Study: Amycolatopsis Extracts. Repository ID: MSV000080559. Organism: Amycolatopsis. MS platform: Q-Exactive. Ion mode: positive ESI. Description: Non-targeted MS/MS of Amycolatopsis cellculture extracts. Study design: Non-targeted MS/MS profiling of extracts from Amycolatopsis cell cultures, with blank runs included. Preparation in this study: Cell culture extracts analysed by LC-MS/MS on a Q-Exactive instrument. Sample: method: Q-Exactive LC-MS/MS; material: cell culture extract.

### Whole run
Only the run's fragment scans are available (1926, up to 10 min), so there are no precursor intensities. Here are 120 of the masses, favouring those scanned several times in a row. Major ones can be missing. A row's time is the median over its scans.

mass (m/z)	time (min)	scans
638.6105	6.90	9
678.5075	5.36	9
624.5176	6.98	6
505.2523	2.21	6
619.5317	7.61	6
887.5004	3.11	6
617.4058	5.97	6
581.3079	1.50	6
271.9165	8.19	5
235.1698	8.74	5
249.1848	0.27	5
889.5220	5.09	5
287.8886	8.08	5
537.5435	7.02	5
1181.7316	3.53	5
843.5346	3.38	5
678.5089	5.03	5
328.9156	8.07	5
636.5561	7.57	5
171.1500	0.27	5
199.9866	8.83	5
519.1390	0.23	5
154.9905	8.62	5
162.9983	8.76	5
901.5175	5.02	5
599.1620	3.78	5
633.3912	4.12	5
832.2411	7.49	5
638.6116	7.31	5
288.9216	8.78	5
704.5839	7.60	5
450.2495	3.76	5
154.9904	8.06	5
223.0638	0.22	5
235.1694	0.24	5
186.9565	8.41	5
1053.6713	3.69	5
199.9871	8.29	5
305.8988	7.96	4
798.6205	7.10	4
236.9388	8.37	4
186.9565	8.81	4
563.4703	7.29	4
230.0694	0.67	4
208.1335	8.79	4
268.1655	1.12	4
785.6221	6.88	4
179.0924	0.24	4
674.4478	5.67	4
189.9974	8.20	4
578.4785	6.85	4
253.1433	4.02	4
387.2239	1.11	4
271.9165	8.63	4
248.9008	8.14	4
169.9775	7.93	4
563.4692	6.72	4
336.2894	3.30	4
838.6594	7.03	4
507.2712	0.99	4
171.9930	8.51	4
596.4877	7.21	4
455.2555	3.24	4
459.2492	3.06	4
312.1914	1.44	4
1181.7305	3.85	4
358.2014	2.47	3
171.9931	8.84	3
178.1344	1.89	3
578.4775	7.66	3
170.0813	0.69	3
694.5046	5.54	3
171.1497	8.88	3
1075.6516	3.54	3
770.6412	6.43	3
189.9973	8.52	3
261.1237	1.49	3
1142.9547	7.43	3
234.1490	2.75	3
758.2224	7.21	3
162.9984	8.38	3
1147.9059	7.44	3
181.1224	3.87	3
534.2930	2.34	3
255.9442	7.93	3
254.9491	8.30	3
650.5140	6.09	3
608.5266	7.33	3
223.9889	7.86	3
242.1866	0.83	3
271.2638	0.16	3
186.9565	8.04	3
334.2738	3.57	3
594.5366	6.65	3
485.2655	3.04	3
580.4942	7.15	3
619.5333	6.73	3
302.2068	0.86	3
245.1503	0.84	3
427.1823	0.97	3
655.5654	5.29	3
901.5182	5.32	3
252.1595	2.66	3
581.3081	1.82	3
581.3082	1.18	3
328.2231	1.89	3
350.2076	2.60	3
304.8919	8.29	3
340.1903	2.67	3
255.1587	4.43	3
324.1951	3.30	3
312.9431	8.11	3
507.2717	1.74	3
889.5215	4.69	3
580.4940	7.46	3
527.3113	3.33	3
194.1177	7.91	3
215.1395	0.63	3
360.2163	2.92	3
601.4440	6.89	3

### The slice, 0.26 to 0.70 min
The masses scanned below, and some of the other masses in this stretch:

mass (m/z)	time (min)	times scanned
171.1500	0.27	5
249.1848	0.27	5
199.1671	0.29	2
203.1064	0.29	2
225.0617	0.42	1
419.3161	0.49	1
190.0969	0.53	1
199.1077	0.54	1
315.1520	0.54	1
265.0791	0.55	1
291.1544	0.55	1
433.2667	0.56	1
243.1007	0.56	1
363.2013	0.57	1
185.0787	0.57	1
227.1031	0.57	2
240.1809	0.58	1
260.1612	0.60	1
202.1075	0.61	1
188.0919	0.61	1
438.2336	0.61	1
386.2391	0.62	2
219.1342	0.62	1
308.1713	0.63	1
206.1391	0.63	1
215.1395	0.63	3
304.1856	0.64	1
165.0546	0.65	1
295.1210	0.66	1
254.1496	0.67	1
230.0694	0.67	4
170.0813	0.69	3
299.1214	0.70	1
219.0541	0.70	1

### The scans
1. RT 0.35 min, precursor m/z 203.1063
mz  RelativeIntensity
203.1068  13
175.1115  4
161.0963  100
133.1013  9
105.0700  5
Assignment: Ion formula C13H15O2+; adduct and structure open. (p = 1.00).
Peaks: 203.1068: precursor; 175.1115: C12H15O+; 161.0963: C11H13O+; 133.1013: C10H13+; 105.0700: C8H9+

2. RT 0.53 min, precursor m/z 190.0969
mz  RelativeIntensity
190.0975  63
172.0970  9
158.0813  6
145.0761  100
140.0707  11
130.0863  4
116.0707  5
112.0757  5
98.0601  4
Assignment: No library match. Candidate ion formulas, none certain: C10H12N3O+ 0.51. If right, neutral C10H11N3O, [M+H]+. Under C10H12N3O+: assigned product ions: 145.0761 C9H9N2+, 112.0757 C6H10NO+, 98.0601 C5H8NO+. Losses from the precursor: CH3NO to 145.0761.

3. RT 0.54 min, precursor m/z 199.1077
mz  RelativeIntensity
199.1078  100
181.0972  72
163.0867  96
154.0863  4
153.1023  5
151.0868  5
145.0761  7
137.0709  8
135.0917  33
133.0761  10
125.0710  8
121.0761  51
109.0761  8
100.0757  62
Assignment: Ion C9H15N2O3+, likely [M+H]+ of C9H14N2O3; structure open. (p = 0.95).
Structure candidates for C9H14N2O3 [M+H]+, most likely first: 4-(6-methylpyrazin-2-yl)butane-1,2,3-triol, Cc1cncc(CC(O)C(O)CO)n1: 16%; 2-Methyl-3-(2',3',4'-trihydroxybutyl)pyrazine, Cc1nccnc1CC(O)C(O)CO: 13%; other: 71%
Peaks: 199.1078: precursor; 181.0972: C9H13N2O2+; 163.0867: C9H11N2O+; 154.0863: C8H12NO2+; 153.1023: C8H13N2O+; 151.0868: C8H11N2O+; 145.0761: C9H9N2+; 137.0709: C7H9N2O+; 135.0917: C8H11N2+; 133.0761: C8H9N2+; 125.0710: C6H9N2O+; 121.0761: C7H9N2+; 109.0761: C6H9N2+; 100.0757: C5H10NO+

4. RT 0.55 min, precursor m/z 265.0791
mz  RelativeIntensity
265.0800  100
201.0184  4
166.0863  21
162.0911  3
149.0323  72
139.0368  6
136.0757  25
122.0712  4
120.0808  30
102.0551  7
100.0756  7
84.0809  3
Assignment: Ion C10H14N2NaO5+, likely [M+Na]+ of C10H14N2O5; structure open. (p = 1.00).
Structure candidates for C10H14N2O5 [M+Na]+, most likely first: Thymidine, Cc1cn(C2CC(O)C(CO)O2)c(=O)[nH]c1=O: 20%; other: 80%
Peaks: 265.0800: precursor; 166.0863: C9H12NO2+; 149.0323: C5H6N2NaO2+; 139.0368: C5H8NaO3+; 136.0757: C8H10NO+; 120.0808: C8H10N+; 102.0551: C4H8NO2+; 100.0756: C5H10NO+

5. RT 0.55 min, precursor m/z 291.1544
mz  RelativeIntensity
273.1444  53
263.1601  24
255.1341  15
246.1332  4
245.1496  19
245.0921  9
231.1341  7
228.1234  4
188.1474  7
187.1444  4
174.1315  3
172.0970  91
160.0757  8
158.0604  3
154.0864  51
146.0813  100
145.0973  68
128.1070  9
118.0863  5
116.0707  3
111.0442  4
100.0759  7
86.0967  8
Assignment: Ion formula C12H23N2O6+; adduct and structure open. (p = 0.99).
Peaks: 273.1444: C12H21N2O5+; 263.1601: C11H23N2O5+; 255.1341: C12H19N2O4+; 245.1496: C11H21N2O4+; 231.1341: C10H19N2O4+; 172.0970: C8H14NO3+; 160.0757: C10H10NO+; 154.0864: C8H12NO2+; 146.0813: C6H12NO3+; 145.0973: C6H13N2O2+; 128.1070: C7H14NO+; 118.0863: C5H12NO2+; 100.0759: C5H10NO+; 86.0967: C5H12N+

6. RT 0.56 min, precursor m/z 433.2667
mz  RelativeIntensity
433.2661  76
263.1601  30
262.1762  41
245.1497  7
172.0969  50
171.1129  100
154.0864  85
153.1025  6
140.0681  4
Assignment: Best ion formula, uncertain: C19H37N4O7+. (p = 0.53).
Peaks: 433.2661: precursor; 263.1601: C11H23N2O5+; 262.1762: C11H24N3O4+; 245.1497: C11H21N2O4+; 172.0969: C8H14NO3+; 171.1129: C8H15N2O2+; 154.0864: C8H12NO2+; 153.1025: C8H13N2O+

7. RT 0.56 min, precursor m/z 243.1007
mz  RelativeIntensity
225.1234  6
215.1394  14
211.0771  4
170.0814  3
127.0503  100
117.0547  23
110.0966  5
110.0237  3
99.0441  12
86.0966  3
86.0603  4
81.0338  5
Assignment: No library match. No confident formula. Low-mass fragments fit 117.0547 C5H9O3+, 81.0338 C5H5O+.

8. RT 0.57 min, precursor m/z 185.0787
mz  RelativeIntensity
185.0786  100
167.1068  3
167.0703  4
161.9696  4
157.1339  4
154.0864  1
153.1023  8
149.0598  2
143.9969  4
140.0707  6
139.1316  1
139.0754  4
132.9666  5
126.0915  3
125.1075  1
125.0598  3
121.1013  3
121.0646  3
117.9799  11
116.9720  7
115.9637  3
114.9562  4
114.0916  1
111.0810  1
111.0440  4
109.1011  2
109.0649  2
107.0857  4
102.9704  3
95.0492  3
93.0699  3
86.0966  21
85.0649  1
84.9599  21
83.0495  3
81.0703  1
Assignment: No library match. No confident formula.

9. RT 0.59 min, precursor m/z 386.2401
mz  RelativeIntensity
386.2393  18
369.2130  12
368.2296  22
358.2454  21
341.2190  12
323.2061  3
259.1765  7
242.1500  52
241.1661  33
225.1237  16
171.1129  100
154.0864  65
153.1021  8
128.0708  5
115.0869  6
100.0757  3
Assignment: Best ion formula, uncertain: C17H32N5O5+. (p = 0.67).
Peaks: 386.2393: precursor; 369.2130: C17H29N4O5+; 368.2296: C17H30N5O4+; 358.2454: C16H32N5O4+; 341.2190: C16H29N4O4+; 259.1765: C11H23N4O3+; 242.1500: C11H20N3O3+; 241.1661: C11H21N4O2+; 225.1237: C11H17N2O3+; 171.1129: C8H15N2O2+; 154.0864: C8H12NO2+; 153.1021: C8H13N2O+; 128.0708: C6H10NO2+; 115.0869: C5H11N2O+

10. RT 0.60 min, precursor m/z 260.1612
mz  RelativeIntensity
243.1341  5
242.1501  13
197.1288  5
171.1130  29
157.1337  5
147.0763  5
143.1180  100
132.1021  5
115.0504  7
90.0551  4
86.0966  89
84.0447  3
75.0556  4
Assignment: Ion C11H22N3O4+, likely [M+H]+ of C11H21N3O4; structure open. (p = 0.97).
Structure candidates for C11H21N3O4 [M+H]+, most likely first: Gly-Ile-Ala, CCC(C)C(NC(=O)CN)C(=O)NC(C)C(=O)O: 22%; Gly-Leu-Ala, CC(C)CC(NC(=O)CN)C(=O)NC(C)C(=O)O: 6%; Gly-Ala-Ile, CCC(C)C(NC(=O)C(C)NC(=O)CN)C(=O)O: 5%; other: 67%
Peaks: 243.1341: C11H19N2O4+; 242.1501: C11H20N3O3+; 197.1288: C10H17N2O2+; 171.1130: C8H15N2O2+; 157.1337: C8H17N2O+; 147.0763: C5H11N2O3+; 143.1180: C7H15N2O+; 132.1021: C6H14NO2+; 115.0504: C4H7N2O2+; 86.0966: C5H12N+; 75.0556: C2H7N2O+

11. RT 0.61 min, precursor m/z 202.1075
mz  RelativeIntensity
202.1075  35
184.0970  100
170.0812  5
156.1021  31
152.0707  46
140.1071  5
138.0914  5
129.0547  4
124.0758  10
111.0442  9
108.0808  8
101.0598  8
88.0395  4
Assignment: Ion formula C9H16NO4+; adduct and structure open. (p = 1.00).
Peaks: 202.1075: precursor; 184.0970: C9H14NO3+; 170.0812: C8H12NO3+; 156.1021: C8H14NO2+; 152.0707: C8H10NO2+; 140.1071: C8H14NO+; 138.0914: C8H12NO+; 124.0758: C7H10NO+; 111.0442: C6H7O2+; 108.0808: C7H10N+; 101.0598: C5H9O2+

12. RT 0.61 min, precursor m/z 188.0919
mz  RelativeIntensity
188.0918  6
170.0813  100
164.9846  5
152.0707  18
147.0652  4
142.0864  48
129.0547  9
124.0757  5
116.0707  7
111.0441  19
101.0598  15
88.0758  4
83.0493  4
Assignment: Ion formula C8H14NO4+; adduct and structure open. (p = 1.00).
Peaks: 188.0918: precursor; 170.0813: C8H12NO3+; 152.0707: C8H10NO2+; 142.0864: C7H12NO2+; 129.0547: C6H9O3+; 124.0757: C7H10NO+; 116.0707: C5H10NO2+; 111.0441: C6H7O2+; 101.0598: C5H9O2+; 83.0493: C5H7O+

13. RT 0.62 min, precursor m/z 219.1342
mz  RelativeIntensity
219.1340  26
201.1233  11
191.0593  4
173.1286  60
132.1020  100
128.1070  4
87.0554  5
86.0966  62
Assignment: Putatively Serylleucine (C9H18N2O4, [M+H]+): CC(C)CC(NC(=O)C(N)CO)C(=O)O Stereochemistry is not determined.
Peaks: 219.1340: precursor; 201.1233: C9H17N2O3+; 173.1286: C8H17N2O2+; 132.1020: C6H14NO2+; 87.0554: C3H7N2O+; 86.0966: C5H12N+

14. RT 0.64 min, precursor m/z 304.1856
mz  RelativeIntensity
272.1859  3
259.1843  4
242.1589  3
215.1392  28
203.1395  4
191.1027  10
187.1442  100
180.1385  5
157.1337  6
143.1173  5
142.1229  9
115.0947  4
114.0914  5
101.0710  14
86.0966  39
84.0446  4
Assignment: Ion C13H26N3O5+, likely [M+H]+ of C13H25N3O5; structure open. (p = 0.95). Likely class: Polypeptides.
Structure candidates for C13H25N3O5 [M+H]+, most likely first: Leu-Ala-Thr, CC(C)CC(N)C(=O)NC(C)C(=O)NC(C(=O)O)C(C)O: 11%; other: 89%
Peaks: 215.1392: C10H19N2O3+; 203.1395: C9H19N2O3+; 191.1027: C7H15N2O4+; 187.1442: C9H19N2O2+; 180.1385: C11H18NO+; 157.1337: C8H17N2O+; 143.1173: C7H15N2O+; 142.1229: C8H16NO+; 114.0914: C6H12NO+; 101.0710: C4H9N2O+; 86.0966: C5H12N+

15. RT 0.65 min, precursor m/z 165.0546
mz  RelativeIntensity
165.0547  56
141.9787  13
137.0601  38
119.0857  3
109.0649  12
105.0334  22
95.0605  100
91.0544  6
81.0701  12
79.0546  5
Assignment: Ion formula C9H9O3+; adduct and structure open.

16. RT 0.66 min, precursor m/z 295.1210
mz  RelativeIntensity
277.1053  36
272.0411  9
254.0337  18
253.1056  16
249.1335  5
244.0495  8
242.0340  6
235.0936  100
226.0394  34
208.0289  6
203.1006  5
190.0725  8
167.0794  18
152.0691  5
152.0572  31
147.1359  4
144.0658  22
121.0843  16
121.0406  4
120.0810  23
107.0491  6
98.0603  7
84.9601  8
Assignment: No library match. No confident formula. Low-mass fragments fit 120.0810 C8H10N+, 98.0603 C5H8NO+. Commonly read as 120.0810 (phenylalanine immonium), though other structures fit.

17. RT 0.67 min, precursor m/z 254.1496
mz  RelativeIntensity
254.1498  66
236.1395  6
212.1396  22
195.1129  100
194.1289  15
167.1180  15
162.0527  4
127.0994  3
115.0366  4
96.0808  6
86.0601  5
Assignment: Ion C12H20N3O3+, likely [M+H]+ of C12H19N3O3; structure open. (p = 0.96).
Structure candidates for C12H19N3O3 [M+H]+, most likely first: CC(=O)NCCCC1NC(=O)C2CCCN2C1=O (in silico): 22%; other: 78%
Peaks: 254.1498: precursor; 236.1395: C12H18N3O2+; 212.1396: C10H18N3O2+; 195.1129: C10H15N2O2+; 194.1289: C10H16N3O+; 167.1180: C9H15N2O+; 96.0808: C6H10N+; 86.0601: C4H8NO+

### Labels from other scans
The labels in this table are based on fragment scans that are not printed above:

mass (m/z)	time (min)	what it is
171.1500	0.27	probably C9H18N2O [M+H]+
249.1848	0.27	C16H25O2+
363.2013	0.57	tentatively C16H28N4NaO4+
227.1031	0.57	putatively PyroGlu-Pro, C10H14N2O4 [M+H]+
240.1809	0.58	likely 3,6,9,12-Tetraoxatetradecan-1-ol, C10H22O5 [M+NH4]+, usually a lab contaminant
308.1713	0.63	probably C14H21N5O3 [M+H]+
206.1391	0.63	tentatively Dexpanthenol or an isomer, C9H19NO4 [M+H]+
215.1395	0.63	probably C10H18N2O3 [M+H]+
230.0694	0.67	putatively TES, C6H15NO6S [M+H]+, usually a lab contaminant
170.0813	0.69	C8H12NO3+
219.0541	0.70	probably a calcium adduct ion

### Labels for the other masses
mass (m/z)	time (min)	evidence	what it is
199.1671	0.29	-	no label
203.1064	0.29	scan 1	C13H15O2+
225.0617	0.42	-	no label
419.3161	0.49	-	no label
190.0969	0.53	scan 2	no label
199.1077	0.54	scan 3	probably C9H14N2O3 [M+H]+
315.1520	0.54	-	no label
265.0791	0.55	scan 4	probably C10H14N2O5 [M+Na]+
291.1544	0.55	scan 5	C12H23N2O6+
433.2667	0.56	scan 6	tentatively C19H37N4O7+
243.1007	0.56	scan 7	no label
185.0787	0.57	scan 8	no label
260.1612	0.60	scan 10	probably C11H21N3O4 [M+H]+
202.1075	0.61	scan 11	C9H16NO4+
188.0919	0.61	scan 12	C8H14NO4+
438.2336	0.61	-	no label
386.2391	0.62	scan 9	tentatively C17H32N5O5+
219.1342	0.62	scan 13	putatively Serylleucine or an isomer, C9H18N2O4 [M+H]+
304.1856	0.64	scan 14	probably C13H25N3O5 [M+H]+
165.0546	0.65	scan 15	probably C9H9O3+
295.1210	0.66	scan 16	no label
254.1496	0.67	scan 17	probably C12H19N3O3 [M+H]+
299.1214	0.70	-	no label